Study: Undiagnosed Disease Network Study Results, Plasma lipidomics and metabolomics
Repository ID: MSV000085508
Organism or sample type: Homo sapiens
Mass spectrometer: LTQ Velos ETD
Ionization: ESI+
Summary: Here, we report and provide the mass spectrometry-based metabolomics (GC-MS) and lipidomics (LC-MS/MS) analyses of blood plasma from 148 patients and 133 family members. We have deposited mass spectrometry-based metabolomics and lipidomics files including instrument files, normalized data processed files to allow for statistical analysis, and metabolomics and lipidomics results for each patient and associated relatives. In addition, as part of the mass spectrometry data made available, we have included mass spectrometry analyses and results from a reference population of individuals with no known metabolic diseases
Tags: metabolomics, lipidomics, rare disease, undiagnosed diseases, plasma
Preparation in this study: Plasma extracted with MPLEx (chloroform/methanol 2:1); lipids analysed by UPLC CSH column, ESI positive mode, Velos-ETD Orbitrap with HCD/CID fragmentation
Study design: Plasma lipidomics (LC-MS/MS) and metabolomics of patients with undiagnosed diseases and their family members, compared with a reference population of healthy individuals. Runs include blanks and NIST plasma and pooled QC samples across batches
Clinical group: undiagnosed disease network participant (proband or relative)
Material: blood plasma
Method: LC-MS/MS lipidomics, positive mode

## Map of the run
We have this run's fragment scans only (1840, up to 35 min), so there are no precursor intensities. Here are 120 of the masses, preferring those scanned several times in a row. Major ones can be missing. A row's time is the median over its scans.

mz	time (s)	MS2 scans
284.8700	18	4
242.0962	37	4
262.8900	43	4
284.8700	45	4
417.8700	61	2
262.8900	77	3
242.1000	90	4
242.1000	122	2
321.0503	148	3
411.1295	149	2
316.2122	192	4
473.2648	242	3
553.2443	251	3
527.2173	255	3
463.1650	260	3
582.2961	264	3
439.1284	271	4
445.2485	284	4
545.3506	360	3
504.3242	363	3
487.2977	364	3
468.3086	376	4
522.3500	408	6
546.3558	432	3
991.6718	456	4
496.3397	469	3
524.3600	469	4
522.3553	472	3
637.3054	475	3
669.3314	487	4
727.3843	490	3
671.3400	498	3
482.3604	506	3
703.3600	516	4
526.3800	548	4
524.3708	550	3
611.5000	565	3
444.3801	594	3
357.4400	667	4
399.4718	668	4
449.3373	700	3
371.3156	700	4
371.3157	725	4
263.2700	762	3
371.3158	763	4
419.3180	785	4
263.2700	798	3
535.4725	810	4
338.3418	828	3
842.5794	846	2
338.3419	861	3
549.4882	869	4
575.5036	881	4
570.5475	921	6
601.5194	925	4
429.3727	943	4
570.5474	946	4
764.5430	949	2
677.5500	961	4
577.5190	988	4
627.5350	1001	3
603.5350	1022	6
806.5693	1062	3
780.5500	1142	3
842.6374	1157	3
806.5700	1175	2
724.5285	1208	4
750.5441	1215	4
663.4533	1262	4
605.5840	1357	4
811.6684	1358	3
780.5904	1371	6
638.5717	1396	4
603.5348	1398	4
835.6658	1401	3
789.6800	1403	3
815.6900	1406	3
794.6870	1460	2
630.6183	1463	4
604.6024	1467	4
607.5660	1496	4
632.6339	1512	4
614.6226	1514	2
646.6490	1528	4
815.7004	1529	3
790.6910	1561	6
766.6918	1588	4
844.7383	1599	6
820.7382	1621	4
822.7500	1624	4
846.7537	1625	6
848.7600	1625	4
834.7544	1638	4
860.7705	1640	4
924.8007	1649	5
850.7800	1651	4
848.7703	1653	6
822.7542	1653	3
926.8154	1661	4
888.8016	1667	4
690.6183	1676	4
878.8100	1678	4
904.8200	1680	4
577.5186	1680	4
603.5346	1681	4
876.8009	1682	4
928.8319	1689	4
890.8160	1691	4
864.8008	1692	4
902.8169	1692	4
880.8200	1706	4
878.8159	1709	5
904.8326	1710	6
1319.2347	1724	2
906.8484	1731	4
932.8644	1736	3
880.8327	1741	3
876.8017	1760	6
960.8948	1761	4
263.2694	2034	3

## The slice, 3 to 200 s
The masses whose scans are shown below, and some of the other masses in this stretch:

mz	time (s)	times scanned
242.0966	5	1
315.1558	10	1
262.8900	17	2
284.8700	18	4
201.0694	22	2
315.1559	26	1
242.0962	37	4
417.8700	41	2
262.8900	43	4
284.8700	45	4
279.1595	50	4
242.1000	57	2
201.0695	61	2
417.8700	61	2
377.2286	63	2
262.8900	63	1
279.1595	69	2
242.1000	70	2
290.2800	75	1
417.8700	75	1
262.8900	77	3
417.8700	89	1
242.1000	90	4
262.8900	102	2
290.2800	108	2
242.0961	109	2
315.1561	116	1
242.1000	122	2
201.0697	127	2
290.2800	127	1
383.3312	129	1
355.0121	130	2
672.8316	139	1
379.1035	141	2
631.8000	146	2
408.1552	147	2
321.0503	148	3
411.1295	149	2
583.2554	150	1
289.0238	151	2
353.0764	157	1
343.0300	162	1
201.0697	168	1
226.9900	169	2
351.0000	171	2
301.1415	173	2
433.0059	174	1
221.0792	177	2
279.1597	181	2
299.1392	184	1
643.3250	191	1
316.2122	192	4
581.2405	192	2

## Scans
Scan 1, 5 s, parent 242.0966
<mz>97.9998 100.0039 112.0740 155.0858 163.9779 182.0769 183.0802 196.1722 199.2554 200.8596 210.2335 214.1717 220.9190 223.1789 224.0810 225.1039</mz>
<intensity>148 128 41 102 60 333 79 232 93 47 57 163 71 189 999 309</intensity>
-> Neutral losses: C2H4O2 to 182.0769. No formula scored well. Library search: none.

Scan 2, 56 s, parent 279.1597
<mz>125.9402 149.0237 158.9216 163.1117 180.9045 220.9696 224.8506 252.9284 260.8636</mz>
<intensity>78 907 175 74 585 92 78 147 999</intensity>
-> Ion formula C16H23O4+; adduct and structure open. A better scan would help confirm this.

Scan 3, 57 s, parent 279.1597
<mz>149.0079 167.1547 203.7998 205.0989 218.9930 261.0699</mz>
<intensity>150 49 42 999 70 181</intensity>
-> Tentative composition C16H23O4+. A better scan would help confirm this. Some main peaks are unassigned, so the spectrum may be mixed.

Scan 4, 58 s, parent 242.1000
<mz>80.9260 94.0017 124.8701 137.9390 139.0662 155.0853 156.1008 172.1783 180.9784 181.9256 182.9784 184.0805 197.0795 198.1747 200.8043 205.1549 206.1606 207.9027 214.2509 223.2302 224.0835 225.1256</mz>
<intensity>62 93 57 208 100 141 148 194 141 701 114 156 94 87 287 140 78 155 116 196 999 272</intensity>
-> Neutral losses: C3H2O3 to 156.1008. By mass alone: 155.0853 C12H11+. No formula scored well. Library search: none.

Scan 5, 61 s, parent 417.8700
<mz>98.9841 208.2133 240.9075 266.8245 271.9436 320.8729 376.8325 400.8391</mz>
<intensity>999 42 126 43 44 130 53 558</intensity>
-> Likely inorganic or metal-containing ion.

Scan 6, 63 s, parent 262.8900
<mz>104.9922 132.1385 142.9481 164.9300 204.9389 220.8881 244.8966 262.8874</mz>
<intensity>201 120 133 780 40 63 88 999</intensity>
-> Likely inorganic or metal-containing ion.

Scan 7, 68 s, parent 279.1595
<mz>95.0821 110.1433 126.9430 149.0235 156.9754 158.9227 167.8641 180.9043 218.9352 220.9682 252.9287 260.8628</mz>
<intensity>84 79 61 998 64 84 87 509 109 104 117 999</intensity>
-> Ion formula C16H23O4+; adduct and structure open. A better scan would help confirm this.

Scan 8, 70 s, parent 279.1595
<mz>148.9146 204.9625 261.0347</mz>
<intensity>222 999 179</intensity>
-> Tentative composition C16H23O4+. A better scan would help confirm this. Some main peaks are unassigned, so the spectrum may be mixed.

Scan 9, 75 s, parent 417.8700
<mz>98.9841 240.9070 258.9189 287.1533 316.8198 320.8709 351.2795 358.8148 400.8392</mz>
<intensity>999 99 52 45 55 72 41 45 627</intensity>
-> Likely inorganic or metal-containing ion.

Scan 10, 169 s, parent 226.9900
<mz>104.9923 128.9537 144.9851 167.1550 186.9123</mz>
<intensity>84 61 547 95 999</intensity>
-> Likely inorganic or metal-containing ion.

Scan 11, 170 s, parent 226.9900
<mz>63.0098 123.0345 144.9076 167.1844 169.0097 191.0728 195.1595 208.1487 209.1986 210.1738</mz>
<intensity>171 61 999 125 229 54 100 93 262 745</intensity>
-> Likely inorganic or metal-containing ion. A better scan would help confirm this.

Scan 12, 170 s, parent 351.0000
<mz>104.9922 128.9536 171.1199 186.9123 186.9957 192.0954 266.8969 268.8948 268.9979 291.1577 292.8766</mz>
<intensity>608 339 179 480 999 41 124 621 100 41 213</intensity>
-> Likely salt cluster ion: C8H12O8Na5+. A better scan would help confirm this.

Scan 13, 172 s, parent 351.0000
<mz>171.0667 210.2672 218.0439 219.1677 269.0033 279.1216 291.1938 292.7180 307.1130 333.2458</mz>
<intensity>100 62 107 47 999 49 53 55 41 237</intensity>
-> Likely salt cluster ion: C8H12O8Na5+. A better scan would help confirm this.

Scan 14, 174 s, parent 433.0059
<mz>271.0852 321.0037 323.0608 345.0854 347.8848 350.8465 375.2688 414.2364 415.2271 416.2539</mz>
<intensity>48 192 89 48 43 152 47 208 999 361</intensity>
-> Likely salt cluster ion: C10H15O10Na6+. A better scan would help confirm this.

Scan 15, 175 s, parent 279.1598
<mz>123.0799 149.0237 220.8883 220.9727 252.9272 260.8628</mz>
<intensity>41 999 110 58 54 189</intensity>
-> Likely formula C16H22O4 ([M+H]+, ion C16H23O4+).
Peaks: 149.0237: C8H5O3+ | 123.0799: C8H11O+
Structure candidates for C16H22O4 [M+H]+, most likely first: Dibutyl phthalate, CCCCOC(=O)c1ccccc1C(=O)OCCCC, p=0.13 | Diisobutyl phthalate, CC(C)COC(=O)c1ccccc1C(=O)OCC(C)C, p=0.04 | Octyl hydrogen phthalate, CCCCCCCCOC(=O)c1ccccc1C(=O)O, p=0.04 | other, p=0.79

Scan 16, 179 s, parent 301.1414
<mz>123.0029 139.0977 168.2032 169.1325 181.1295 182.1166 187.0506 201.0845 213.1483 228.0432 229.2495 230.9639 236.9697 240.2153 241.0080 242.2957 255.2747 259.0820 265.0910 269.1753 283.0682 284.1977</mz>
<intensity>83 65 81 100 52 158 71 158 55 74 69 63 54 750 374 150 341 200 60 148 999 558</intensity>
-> Tentative composition C16H22NaO4+. A better scan would help confirm this. Some main peaks are unassigned, so the spectrum may be mixed.

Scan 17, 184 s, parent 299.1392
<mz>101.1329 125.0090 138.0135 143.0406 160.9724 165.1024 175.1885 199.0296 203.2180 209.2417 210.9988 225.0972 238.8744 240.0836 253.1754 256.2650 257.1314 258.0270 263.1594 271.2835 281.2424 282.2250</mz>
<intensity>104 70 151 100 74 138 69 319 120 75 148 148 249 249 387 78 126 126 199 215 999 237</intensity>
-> Tentative composition C17H19N2O3+. A better scan would help confirm this. Some main peaks are unassigned, so the spectrum may be mixed.

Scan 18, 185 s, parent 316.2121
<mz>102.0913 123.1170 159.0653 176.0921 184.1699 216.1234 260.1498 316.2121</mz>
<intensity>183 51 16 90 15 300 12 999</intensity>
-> Tentatively COC(=O)CCC(=O)OCCN1C(C)(C)CC(O)CC1(C)C (C16H29NO5, [M+H]+).
Peaks: 316.2121: precursor | 260.1498: C12H22NO5+ loss of C4H8 | 216.1234: C10H18NO4+ | 184.1699: C11H22NO+ | 176.0921: C7H14NO4+ | 159.0653: C7H11O4+ | 123.1170: C9H15+ | 102.0913: C5H12NO+
Structure candidates for C16H29NO5 [M+H]+, most likely first: COC(=O)CCC(=O)OCCN1C(C)(C)CC(O)CC1(C)C, p=0.63 | C=C(CC(=O)OC)OOCCN1C(C)(C)CC(O)CC1(C)C, p=0.06 | COC(=O)CCC(=O)OCCN1C(C)(C)CCC(O)C1(C)C, p=0.03 | other, p=0.28

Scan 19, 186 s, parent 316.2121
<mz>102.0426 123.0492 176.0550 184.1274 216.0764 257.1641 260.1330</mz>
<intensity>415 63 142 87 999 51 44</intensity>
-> Ion formula C16H30NO5+; adduct and structure open. A better scan would help confirm this. Some main peaks are unassigned, so the spectrum may be mixed.

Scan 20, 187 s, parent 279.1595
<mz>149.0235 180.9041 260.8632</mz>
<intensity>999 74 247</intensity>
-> Likely formula C16H22O4 ([M+H]+, ion C16H23O4+). Likely class: Benzene and substituted derivatives.
Peaks: 149.0235: C8H5O3+

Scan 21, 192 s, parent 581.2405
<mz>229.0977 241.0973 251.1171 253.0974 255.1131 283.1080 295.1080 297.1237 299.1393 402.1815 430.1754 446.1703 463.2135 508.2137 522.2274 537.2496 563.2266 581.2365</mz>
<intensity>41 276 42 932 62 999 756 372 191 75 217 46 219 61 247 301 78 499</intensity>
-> Likely formula C33H32N4O6 ([M+H]+, ion C33H33N4O6+). Likely class: Tetrapyrroles and derivatives.
Peaks: 581.2365: precursor | 537.2496: C32H33N4O4+ loss of CO2 | 508.2137: C32H30NO5+ loss of CH3N3O | 446.1703: C25H24N3O5+ | 430.1754: C25H24N3O4+ | 402.1815: C24H24N3O3+ | 299.1393: C17H19N2O3+ | 297.1237: C17H17N2O3+ | 295.1080: C17H15N2O3+ | 283.1080: C16H15N2O3+ | 255.1131: C15H15N2O2+ | 253.0974: C15H13N2O2+ | 251.1171: C16H15N2O+ | 241.0973: C14H13N2O2+ | 229.0977: C13H13N2O2+
Structure candidates for C33H32N4O6 [M+H]+, most likely first: C#CC1=C(C)C(=O)NC1=Cc1[nH]c(C=C2N=C(C=C3NC(=O)C(C=C)=C3C)C(C)=C2CCC(=O)O)c(CCC(=O)O)c1C (in silico), p=0.07 | C=CC1=C(C)C(=Cc2[nH]c(C=C3NC(=O)C(C=CC(=O)O)=C3C)c(C)c2C=C)N=C1C=C1NC(=O)C(CCC(=O)O)=C1C (in silico), p=0.03 | other, p=0.90

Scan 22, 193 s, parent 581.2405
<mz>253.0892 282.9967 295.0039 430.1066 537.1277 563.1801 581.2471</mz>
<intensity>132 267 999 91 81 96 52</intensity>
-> Tentative composition C33H33N4O6+. A better scan would help confirm this.
Peaks: 253.0892: C19H11N+•

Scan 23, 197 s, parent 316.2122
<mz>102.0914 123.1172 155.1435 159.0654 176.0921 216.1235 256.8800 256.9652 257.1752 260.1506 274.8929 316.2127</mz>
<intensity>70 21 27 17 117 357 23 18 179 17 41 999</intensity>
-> Likely formula C16H29NO5 ([M+H]+, ion C16H30NO5+).
Peaks: 316.2127: precursor | 260.1506: C12H22NO5+ loss of C4H8 | 257.1752: C14H25O4+ loss of C2H5NO | 216.1235: C10H18NO4+ | 176.0921: C7H14NO4+ | 159.0654: C7H11O4+ | 155.1435: C10H19O+ | 123.1172: C9H15+ | 102.0914: C5H12NO+
Structure candidates for C16H29NO5 [M+H]+, most likely first: COC(=O)CCC(=O)OCCN1C(C)(C)CC(O)CC1(C)C, p=0.37 | C=C(CC(=O)OC)OOCCN1C(C)(C)CC(O)CC1(C)C, p=0.17 | other, p=0.46

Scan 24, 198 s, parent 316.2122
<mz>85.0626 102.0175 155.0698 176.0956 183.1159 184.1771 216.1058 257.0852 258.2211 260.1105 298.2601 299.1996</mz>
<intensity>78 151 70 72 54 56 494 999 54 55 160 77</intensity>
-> Tentative composition C16H30NO5+. A better scan would help confirm this. Some main peaks are unassigned, so the spectrum may be mixed.

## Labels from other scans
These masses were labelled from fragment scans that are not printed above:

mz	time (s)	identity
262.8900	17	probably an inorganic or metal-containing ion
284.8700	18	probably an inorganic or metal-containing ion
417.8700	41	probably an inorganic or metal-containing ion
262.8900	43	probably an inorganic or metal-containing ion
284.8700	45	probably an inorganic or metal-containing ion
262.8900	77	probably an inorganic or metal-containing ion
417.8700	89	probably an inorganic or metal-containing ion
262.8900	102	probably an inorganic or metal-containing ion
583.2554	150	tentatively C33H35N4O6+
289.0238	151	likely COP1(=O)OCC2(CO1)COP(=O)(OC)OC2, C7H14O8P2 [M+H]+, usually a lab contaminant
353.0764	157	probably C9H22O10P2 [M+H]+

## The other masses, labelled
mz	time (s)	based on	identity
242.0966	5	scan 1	no label
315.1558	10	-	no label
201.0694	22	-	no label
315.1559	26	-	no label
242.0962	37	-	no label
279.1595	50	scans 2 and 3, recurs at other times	probably C16H23O4+ (perhaps background, or a peak's tail)
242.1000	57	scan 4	no label
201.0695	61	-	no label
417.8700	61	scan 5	probably an inorganic or metal-containing ion
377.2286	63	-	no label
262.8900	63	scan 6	probably an inorganic or metal-containing ion
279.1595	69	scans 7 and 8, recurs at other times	probably C16H23O4+ (perhaps background, or a peak's tail)
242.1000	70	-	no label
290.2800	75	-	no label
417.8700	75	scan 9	probably an inorganic or metal-containing ion
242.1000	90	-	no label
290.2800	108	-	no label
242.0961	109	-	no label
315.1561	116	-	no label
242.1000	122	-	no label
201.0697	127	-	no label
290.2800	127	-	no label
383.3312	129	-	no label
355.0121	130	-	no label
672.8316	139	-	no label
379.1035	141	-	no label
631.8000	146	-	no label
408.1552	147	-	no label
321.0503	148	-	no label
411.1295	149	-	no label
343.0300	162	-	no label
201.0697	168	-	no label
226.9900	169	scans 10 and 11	probably an inorganic or metal-containing ion
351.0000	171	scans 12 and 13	probably a salt cluster ion
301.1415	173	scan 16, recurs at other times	tentatively C16H22NaO4+ (the spectrum may be mixed) (perhaps background, or a peak's tail)
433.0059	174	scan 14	probably a salt cluster ion
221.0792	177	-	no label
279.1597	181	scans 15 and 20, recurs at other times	probably C16H22O4 [M+H]+ (perhaps background, or a peak's tail)
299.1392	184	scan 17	tentatively C17H19N2O3+ (the spectrum may be mixed)
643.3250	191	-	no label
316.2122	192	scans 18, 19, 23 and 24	tentatively COC(=O)CCC(=O)OCCN1C(C)(C)CC(O)CC1(C)C, C16H29NO5 [M+H]+, usually a lab contaminant
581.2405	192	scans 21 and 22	probably C33H32N4O6 [M+H]+